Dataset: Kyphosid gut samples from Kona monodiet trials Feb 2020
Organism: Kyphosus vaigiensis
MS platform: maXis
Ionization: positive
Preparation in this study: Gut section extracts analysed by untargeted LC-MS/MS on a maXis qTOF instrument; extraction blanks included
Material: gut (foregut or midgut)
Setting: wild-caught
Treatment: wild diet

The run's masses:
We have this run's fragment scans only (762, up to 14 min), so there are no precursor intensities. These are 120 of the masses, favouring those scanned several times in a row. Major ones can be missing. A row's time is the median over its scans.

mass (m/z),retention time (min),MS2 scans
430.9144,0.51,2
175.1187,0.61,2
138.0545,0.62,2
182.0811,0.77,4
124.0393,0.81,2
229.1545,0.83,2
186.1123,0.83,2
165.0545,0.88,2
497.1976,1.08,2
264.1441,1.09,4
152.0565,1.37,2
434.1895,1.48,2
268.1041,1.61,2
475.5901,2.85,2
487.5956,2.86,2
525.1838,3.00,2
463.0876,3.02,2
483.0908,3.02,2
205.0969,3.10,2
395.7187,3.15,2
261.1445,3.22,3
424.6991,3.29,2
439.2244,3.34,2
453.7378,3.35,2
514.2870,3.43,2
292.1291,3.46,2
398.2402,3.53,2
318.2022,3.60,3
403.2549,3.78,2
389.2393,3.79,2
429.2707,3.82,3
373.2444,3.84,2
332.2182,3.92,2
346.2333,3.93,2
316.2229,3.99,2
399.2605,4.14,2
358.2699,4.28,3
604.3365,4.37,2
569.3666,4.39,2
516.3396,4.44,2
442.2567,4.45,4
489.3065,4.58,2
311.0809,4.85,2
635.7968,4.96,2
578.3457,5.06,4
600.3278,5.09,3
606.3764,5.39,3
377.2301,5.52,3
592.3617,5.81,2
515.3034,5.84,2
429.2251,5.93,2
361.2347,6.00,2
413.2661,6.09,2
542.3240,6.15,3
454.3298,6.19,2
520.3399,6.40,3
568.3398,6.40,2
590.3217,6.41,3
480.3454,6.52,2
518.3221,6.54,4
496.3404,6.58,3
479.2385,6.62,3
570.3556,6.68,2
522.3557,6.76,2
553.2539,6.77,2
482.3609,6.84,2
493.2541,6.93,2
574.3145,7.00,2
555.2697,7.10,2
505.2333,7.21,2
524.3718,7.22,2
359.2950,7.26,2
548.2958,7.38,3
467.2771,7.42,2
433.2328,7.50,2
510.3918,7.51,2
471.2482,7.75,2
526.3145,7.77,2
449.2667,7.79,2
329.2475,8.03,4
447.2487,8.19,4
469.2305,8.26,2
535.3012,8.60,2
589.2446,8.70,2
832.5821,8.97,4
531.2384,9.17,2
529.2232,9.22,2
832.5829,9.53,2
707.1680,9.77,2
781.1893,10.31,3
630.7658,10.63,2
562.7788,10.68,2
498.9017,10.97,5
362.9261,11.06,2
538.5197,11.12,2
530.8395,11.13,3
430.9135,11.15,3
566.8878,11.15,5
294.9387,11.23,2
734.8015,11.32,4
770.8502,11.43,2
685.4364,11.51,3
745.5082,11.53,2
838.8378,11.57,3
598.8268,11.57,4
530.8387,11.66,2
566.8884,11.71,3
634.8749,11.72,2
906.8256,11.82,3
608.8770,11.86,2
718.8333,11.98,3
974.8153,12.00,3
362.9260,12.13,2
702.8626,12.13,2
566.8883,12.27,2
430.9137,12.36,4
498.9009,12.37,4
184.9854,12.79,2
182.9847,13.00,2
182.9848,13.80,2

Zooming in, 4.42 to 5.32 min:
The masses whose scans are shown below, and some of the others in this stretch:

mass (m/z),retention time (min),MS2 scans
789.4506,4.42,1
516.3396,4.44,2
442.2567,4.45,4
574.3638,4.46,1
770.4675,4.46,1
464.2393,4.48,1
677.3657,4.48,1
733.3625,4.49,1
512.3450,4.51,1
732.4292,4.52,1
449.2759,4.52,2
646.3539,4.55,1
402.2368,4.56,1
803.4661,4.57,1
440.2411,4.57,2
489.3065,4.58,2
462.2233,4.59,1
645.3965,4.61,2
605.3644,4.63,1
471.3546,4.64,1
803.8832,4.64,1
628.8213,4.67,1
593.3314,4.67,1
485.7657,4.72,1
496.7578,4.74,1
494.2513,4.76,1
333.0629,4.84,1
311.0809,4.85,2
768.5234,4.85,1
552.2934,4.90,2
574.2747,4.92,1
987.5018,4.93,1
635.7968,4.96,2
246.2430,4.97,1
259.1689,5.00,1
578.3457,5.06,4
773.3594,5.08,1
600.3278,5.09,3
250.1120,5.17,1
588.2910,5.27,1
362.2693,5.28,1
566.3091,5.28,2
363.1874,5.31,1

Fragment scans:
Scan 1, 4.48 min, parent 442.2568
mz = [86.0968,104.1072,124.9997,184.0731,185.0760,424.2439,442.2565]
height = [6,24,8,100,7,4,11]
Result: A weak lead: LPC 11:0;O, C19H40NO8P, [M+H]+. Estimated probability 0.62.
Assigned peaks: 442.2565 C19H41NO8P+ (precursor); 184.0731 C5H15NO4P+; 124.9997 C2H6O4P+; 104.1072 C5H14NO+; 86.0968 C5H12N+

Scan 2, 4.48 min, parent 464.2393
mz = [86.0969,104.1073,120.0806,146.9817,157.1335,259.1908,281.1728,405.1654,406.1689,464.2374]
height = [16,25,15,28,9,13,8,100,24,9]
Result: Appears at about the same time as scan 1, and the two masses fit one molecule, C19H40NO8P, as [M+H]+ there and [M+Na]+ here. A weak lead: LPC 11:0;O, C19H40NO8P, [M+Na]+. Estimated probability 0.51.
Assigned peaks: 464.2374 C19H40NNaO8P+ (precursor); 405.1654 C16H31NaO8P+ (C3H9N lost); 281.1728 C14H26NaO4+; 259.1908 C14H27O4+; 146.9817 C2H5NaO4P+; 120.0806 C8H10N+; 104.1073 C5H14NO+; 86.0969 C5H12N+

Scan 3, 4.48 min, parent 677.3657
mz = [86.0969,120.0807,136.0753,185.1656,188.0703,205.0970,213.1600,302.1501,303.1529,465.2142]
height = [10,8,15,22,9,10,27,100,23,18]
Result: Likely formula C36H48N6O7 ([M+H]+, ion C36H49N6O7+). Estimated probability 0.93.
Chance of each structure for C36H48N6O7 [M+H]+: CCC(C)C(N)C(=O)NC(C(=O)NC(Cc1ccc(O)cc1)C(=O)N1CCCC1C(=O)NC(Cc1c[nH]c2ccccc12)C(=O)O)C(C)C, p=20%; CCC(C)C(NC(=O)C(N)C(C)C)C(=O)NC(Cc1ccc(O)cc1)C(=O)N1CCCC1C(=O)NC(Cc1c[nH]c2ccccc12)C(=O)O (in silico), p=13%; other, p=67%
Assigned peaks: 465.2142 C25H29N4O5+; 302.1501 C16H20N3O3+; 213.1600 C11H21N2O2+; 205.0970 C11H13N2O2+; 188.0703 C11H10NO2+; 185.1656 C10H21N2O+; 136.0753 C8H10NO+; 120.0807 C8H10N+; 86.0969 C5H12N+

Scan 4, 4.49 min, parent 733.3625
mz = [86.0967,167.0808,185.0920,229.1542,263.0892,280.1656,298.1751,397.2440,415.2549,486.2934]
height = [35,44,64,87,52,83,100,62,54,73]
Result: By mass alone: 86.0967 C5H12N+. Often a marker: 86.0967 (leucine or isoleucine immonium); isomers are possible. No confident formula. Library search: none.

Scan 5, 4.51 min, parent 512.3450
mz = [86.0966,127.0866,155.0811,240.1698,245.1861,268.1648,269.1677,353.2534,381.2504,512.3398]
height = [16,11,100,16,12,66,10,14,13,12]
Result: Likely formula C25H45N5O6 ([M+H]+, ion C25H46N5O6+). Estimated probability 0.71.
Assigned peaks: 512.3398 C25H46N5O6+ (precursor); 381.2504 C19H33N4O4+; 353.2534 C18H33N4O3+; 268.1648 C13H22N3O3+; 245.1861 C12H25N2O3+; 240.1698 C12H22N3O2+; 155.0811 C7H11N2O2+; 127.0866 C6H11N2O+; 86.0966 C5H12N+

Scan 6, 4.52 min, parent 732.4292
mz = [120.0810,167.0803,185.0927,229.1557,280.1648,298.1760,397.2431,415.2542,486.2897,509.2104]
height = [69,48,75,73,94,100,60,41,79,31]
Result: Best ion formula, uncertain: C36H58N7O9+. Estimated probability 0.69.
Assigned peaks: 509.2104 C22H31N5O9+•; 486.2897 C17H40N7O9+; 415.2542 C19H35N4O6+; 298.1760 C14H24N3O4+; 280.1648 C14H22N3O3+; 229.1557 C11H21N2O3+; 185.0927 C8H13N2O3+; 167.0803 C6H9N5O+•; 120.0810 C8H10N+

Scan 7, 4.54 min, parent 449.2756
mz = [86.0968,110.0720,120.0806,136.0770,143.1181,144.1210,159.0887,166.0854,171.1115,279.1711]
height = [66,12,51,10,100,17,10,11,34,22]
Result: Likely formula C23H36N4O5 ([M+H]+, ion C23H37N4O5+). Estimated probability 0.95. Class: Polypeptides.
Assigned peaks: 279.1711 C15H23N2O3+; 166.0854 C9H12NO2+; 143.1181 C7H15N2O+; 120.0806 C8H10N+; 110.0720 C5H8N3+; 86.0968 C5H12N+

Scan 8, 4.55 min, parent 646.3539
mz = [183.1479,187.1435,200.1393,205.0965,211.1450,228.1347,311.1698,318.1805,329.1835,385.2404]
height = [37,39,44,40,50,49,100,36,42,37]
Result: No confident formula. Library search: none.

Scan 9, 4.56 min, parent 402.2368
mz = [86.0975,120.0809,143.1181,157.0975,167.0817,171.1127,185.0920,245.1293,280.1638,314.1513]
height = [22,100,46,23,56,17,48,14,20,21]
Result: By mass alone: 171.1127 C8H15N2O2+, 167.0817 C8H11N2O2+, 157.0975 C7H13N2O2+, 143.1181 C7H15N2O+, 120.0809 C8H10N+. Often a marker: 120.0809 (phenylalanine immonium); isomers are possible. No confident formula. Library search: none.

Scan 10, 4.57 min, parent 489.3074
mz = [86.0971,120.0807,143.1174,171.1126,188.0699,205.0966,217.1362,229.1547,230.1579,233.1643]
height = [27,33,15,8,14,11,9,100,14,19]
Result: Likely formula C26H40N4O5 ([M+H]+, ion C26H41N4O5+). Estimated probability 0.98. Class: Polypeptides.
Assigned peaks: 233.1643 C14H21N2O+; 229.1547 C11H21N2O3+; 205.0966 C11H13N2O2+; 188.0699 C11H10NO2+; 171.1126 C8H15N2O2+; 143.1174 C7H15N2O+; 120.0807 C8H10N+; 86.0971 C5H12N+

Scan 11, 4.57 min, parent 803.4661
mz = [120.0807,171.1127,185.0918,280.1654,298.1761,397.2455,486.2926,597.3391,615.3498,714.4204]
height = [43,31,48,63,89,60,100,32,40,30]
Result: By mass alone: 171.1127 C8H15N2O2+, 120.0807 C8H10N+. Often a marker: 120.0807 (phenylalanine immonium); isomers are possible. No confident formula. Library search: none.

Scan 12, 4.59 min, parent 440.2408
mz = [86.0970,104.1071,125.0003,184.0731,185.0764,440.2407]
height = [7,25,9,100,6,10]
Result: Lipid PC 11:0 (C19H38NO8P, [M+H]+); chains and positions are not fixed. Estimated probability 0.97.
Assigned peaks: 440.2407 C19H39NO8P+ (precursor); 184.0731 C5H15NO4P+; 125.0003 C2H6O4P+; 104.1071 C5H14NO+; 86.0970 C5H12N+

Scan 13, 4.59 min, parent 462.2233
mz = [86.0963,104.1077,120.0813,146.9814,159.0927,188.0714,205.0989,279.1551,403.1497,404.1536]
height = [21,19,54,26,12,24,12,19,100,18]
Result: Comes out with scan 12, and the two masses fit one molecule, C19H38NO8P, as [M+H]+ there and [M+Na]+ here. That would make the ion C19H38NNaO8P+.
Chance of each structure for C19H38NO8P [M+Na]+: CCCCCCC(=O)OC(COC(=O)CCC)COP(=O)([O-])OCC[N+](C)(C)C, p=9%; other, p=91%
Assigned peaks: 403.1497 C16H29NaO8P+ (C3H9N lost); 188.0714 C11H10NO2+; 146.9814 C2H5NaO4P+; 120.0813 C8H10N+; 104.1077 C5H14NO+; 86.0963 C5H12N+

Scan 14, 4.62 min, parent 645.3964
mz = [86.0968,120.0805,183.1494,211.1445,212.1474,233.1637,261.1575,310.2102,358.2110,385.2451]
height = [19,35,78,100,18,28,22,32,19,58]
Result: Likely formula C33H52N6O7 ([M+H]+, ion C33H53N6O7+). Estimated probability 0.91.
Assigned peaks: 385.2451 C18H33N4O5+; 233.1637 C12H19N5+•; 211.1445 C11H19N2O2+; 183.1494 C10H19N2O+; 120.0805 C8H10N+; 86.0968 C5H12N+

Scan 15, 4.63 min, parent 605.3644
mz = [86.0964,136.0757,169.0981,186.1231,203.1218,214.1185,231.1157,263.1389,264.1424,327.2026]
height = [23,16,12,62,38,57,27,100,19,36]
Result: By mass alone: 136.0757 C8H10NO+, 86.0964 C5H12N+. Often a marker: 136.0757 (tyrosine immonium), 86.0964 (leucine or isoleucine immonium); isomers are possible. No confident formula. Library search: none.

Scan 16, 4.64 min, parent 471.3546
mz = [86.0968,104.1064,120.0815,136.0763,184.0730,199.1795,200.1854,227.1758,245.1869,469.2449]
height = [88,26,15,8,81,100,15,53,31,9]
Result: By mass alone: 136.0763 C8H10NO+, 120.0815 C8H10N+, 104.1064 C5H14NO+, 86.0968 C5H12N+. Often a marker: 120.0815 (phenylalanine immonium), 104.1064 (choline); isomers are possible. No confident formula. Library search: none.

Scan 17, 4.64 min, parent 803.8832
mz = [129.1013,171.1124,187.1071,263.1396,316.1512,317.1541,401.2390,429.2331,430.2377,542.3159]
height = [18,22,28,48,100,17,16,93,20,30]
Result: No confident formula. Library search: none.

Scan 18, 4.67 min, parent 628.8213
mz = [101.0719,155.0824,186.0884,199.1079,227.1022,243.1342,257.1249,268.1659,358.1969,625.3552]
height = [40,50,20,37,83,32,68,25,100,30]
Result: No confident formula. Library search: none.

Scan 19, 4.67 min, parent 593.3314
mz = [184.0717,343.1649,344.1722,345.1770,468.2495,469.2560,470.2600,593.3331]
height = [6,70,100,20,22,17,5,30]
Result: Likely formula C33H44N4O6 ([M+H]+, ion C33H45N4O6+). Estimated probability 0.73. Class: Tetrapyrroles and derivatives.
Chance of each structure for C33H44N4O6 [M+H]+: CCC1=C(C)C(Cc2[nH]c(C=C3N=C(CC4NC(=O)C(C)C4CC)C(C)=C3CCC(=O)O)c(CCC(=O)O)c2C)NC1=O (in silico), p=16%; other, p=84%
Assigned peaks: 593.3331 C33H45N4O6+ (precursor); 469.2560 C26H35N3O5+•; 468.2495 C26H34N3O5+; 344.1722 C19H24N2O4+•; 343.1649 C19H23N2O4+; 184.0717 C7H10N3O3+

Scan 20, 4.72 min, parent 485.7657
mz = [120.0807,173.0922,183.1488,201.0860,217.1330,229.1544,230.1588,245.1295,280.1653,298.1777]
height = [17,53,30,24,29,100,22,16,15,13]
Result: By mass alone: 173.0922 C7H13N2O3+, 120.0807 C8H10N+. Often a marker: 120.0807 (phenylalanine immonium); isomers are possible. No confident formula. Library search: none.

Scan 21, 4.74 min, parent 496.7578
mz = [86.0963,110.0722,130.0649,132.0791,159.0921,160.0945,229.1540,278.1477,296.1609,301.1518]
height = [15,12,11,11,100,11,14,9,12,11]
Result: By mass alone: 159.0921 C10H11N2+, 130.0649 C9H8N+, 86.0963 C5H12N+. Often a marker: 159.0921 (tryptophan immonium); isomers are possible. No confident formula. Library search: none.

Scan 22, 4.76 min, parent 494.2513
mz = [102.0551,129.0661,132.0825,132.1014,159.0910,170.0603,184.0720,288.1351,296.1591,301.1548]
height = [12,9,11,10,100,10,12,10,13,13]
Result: By mass alone: 129.0661 C5H9N2O2+, 102.0551 C4H8NO2+. No confident formula. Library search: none.

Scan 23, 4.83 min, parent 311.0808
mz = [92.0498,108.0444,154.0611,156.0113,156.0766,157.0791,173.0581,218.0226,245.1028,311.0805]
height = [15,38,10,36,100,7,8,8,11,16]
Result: [M+H]+ of C12H14N4O4S, probably Sulfadimethoxine, COc1cc(NS(=O)(=O)c2ccc(N)cc2)nc(OC)n1. Estimated probability 0.79.
Chance of each structure for C12H14N4O4S [M+H]+: Sulfadimethoxine, COc1cc(NS(=O)(=O)c2ccc(N)cc2)nc(OC)n1, p=79%; sulphamoprine, COc1cc(OC)nc(NS(=O)(=O)c2ccc(N)cc2)n1, p=9%; Sulfadoxine, COc1ncnc(NS(=O)(=O)c2ccc(N)cc2)c1OC, p=5%; other, p=7%
Assigned peaks: 311.0805 C12H15N4O4S+ (precursor); 245.1028 C12H13N4O2+ (H2O2S lost); 218.0226 C6H8N3O4S+ from *S(=O)(=O)Nc1cc(OC)nc(OC)n1; 156.0766 C6H10N3O2+ from *Nc1cc(OC)nc(OC)n1; 156.0113 C6H6NO2S+ from *S(=O)(=O)c1ccc(N)cc1; 154.0611 C6H8N3O2+ from *Nc1cc(OC)nc(OC)n1; 108.0444 C6H6NO+; 92.0498 C6H6N+ from *c1ccc(N)cc1

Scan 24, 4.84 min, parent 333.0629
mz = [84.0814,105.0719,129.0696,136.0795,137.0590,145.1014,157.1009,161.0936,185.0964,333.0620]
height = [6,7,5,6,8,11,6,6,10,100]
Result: Appears at about the same time as scan 23, and together they fit one molecule, C12H14N4O4S, as [M+H]+ there and [M+Na]+ here. [M+Na]+ of C12H14N4O4S, probably Sulfadimethoxine, COc1cc(NS(=O)(=O)c2ccc(N)cc2)nc(OC)n1. Estimated probability 0.74. Class: Benzene and substituted derivatives. This ion alone may not settle the call.
Assigned peaks: 333.0620 C12H14N4NaO4S+ (precursor); 161.0936 C9H14NaO+; 137.0590 C8H9O2+; 129.0696 C10H9+; 84.0814 C5H10N+

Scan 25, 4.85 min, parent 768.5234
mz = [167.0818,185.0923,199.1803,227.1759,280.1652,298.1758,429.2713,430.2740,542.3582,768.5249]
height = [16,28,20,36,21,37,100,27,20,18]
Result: By mass alone: 167.0818 C8H11N2O2+. No confident formula. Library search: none.

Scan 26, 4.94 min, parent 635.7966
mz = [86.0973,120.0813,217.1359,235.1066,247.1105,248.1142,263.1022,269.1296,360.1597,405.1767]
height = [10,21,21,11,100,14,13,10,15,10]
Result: By mass alone: 120.0813 C8H10N+. Often a marker: 120.0813 (phenylalanine immonium); isomers are possible. No confident formula. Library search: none.

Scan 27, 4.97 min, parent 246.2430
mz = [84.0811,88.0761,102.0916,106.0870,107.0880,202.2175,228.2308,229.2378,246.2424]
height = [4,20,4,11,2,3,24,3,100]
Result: Ion formula C14H32NO2+; adduct and structure open. Estimated probability 1.00.
Assigned peaks: 246.2424 C14H32NO2+ (precursor); 202.2175 C12H28NO+ (C2H4O lost)

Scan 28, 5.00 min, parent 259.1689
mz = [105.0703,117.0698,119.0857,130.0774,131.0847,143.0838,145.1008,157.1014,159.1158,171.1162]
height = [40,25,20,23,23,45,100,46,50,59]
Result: Ion formula C17H23O2+; adduct and structure open. Estimated probability 1.00.
Assigned peaks: 171.1162 C13H15+ (C4H8O2 lost); 157.1014 C12H13+; 145.1008 C11H13+; 131.0847 C10H11+; 130.0774 C10H10+•; 119.0857 C9H11+; 117.0698 C9H9+; 105.0703 C8H9+

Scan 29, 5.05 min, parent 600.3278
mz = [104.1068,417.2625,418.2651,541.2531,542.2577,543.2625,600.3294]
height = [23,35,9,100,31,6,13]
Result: Likely formula C28H52NO9P ([M+Na]+, ion C28H52NNaO9P+). Estimated probability 0.93. Class: Glycerophospholipids.
Assigned peaks: 600.3294 C28H52NNaO9P+ (precursor); 541.2531 C25H43NaO9P+ (C3H9N lost); 104.1068 C5H14NO+

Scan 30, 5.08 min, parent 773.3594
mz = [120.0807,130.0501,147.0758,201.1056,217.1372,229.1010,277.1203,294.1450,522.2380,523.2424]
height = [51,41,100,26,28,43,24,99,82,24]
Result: By mass alone: 130.0501 C5H8NO3+, 120.0807 C8H10N+. Often a marker: 120.0807 (phenylalanine immonium); isomers are possible. No confident formula. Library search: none.

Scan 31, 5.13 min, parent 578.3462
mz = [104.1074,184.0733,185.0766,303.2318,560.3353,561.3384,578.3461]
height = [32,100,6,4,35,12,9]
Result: Appears at about the same time as scan 29, and the two masses fit one molecule, C28H52NO9P, as [M+Na]+ there and [M+H]+ here. The ion is then C28H53NO9P+.
Assigned peaks: 578.3461 C28H53NO9P+ (precursor); 560.3353 C28H51NO8P+ (H2O lost); 184.0733 C5H15NO4P+; 104.1074 C5H14NO+

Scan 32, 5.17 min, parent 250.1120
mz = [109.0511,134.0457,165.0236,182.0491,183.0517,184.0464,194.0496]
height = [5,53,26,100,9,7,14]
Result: Likely formula C11H15N5S ([M+H]+, ion C11H16N5S+). Estimated probability 0.98. Class: Imidazopyrimidines.
Chance of each structure for C11H15N5S [M+H]+: N-(3-methylbut-2-enyl)-2-methylsulfanyl-7H-purin-6-amine, CSc1nc(NCC=C(C)C)c2[nH]cnc2n1, p=34%; other, p=66%
Assigned peaks: 194.0496 C7H8N5S+ (C4H8 lost); 182.0491 C6H8N5S+ (C5H8 lost); 165.0236 C6H5N4S+ (C5H11N lost); 134.0457 C5H4N5+; 109.0511 C4H5N4+

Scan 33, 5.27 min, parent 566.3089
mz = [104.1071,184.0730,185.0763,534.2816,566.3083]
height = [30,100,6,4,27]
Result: Best ion formula, uncertain: C26H49NO10P+. Estimated probability 0.63.
Assigned peaks: 566.3083 C26H49NO10P+ (precursor); 534.2816 C25H45NO9P+ (CH4O lost); 184.0730 C5H15NO4P+; 104.1071 C5H14NO+

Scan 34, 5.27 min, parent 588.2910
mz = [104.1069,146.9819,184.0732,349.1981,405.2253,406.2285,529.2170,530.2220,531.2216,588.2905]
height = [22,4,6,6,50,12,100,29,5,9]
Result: Likely formula C26H48NO10P ([M+Na]+, ion C26H48NNaO10P+). Estimated probability 0.91.
Chance of each structure for C26H48NO10P [M+Na]+: CCCCCC(O)C=CC1C(O)CC(O)C1CC=CCC(=O)OC(CO)COP(=O)([O-])OCC[N+](C)(C)C (in silico), p=19%; other, p=81%
Assigned peaks: 588.2905 C26H48NNaO10P+ (precursor); 529.2170 C23H39NaO10P+ (C3H9N lost); 349.1981 C18H30NaO5+; 146.9819 C2H5NaO4P+; 104.1069 C5H14NO+

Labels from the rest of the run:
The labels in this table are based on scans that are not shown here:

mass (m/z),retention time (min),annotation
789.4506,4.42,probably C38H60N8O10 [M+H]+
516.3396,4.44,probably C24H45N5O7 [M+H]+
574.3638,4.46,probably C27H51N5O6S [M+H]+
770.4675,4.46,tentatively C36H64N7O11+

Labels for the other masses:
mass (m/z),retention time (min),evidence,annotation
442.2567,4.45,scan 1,"tentatively LPC 11:0;O, C19H40NO8P [M+H]+"
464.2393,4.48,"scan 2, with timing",probably [M+Na]+ of the molecule that gives 442.2567 (tentatively LPC 11:0;O)
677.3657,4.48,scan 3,probably C36H48N6O7 [M+H]+
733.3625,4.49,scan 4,unknown
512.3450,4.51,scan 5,probably C25H45N5O6 [M+H]+
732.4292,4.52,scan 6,tentatively C36H58N7O9+
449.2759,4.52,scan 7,probably C23H36N4O5 [M+H]+
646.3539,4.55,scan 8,unknown
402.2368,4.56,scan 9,unknown
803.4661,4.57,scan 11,unknown
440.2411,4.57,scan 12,"PC 11:0, C19H38NO8P [M+H]+"
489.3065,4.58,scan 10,probably C26H40N4O5 [M+H]+
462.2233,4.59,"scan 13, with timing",probably [M+Na]+ of the molecule that gives 440.2411 (PC 11:0)
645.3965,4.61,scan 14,probably C33H52N6O7 [M+H]+
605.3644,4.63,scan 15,unknown
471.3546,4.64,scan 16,unknown
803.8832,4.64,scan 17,unknown
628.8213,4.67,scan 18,unknown
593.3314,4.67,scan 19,probably C33H44N4O6 [M+H]+
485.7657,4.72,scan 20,unknown
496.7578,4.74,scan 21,unknown
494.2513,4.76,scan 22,unknown
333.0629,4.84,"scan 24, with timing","probably [M+Na]+ of the molecule that gives 311.0809 (likely Sulfadimethoxine), often an added standard"
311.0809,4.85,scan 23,"likely Sulfadimethoxine, C12H14N4O4S [M+H]+, often an added standard"
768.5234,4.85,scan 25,unknown
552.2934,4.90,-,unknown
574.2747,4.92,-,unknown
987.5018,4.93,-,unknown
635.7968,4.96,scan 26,unknown
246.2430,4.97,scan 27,C14H32NO2+
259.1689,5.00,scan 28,C17H23O2+
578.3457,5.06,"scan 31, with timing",probably [M+H]+ of the molecule that gives 600.3278 (C28H52NO9P)
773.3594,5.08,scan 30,unknown
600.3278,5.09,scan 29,probably C28H52NO9P [M+Na]+
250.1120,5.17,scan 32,probably C11H15N5S [M+H]+
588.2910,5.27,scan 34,probably C26H48NO10P [M+Na]+
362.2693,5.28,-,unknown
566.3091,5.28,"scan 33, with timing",probably [M+H]+ of the molecule that gives 588.2910 (C26H48NO10P)
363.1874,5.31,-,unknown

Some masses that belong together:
- At 4.45 min, 2 masses probably come from one molecule, tentatively LPC 11:0;O (C19H40NO8P): 442.2567 [M+H]+ and 464.2393 [M+Na]+.
- At 4.57 min, 2 masses probably come from one molecule, PC 11:0 (C19H38NO8P): 440.2411 [M+H]+ and 462.2233 [M+Na]+.
- At 4.85 min, 2 masses probably come from one molecule, likely Sulfadimethoxine (C12H14N4O4S), often an added standard: 311.0809 [M+H]+ and 333.0629 [M+Na]+.
- At 5.09 min, 2 masses probably come from one molecule, C28H52NO9P: 600.3278 [M+Na]+ and 578.3457 [M+H]+.
- At 5.27 min, 2 masses probably come from one molecule, C26H48NO10P: 588.2910 [M+Na]+ and 566.3091 [M+H]+.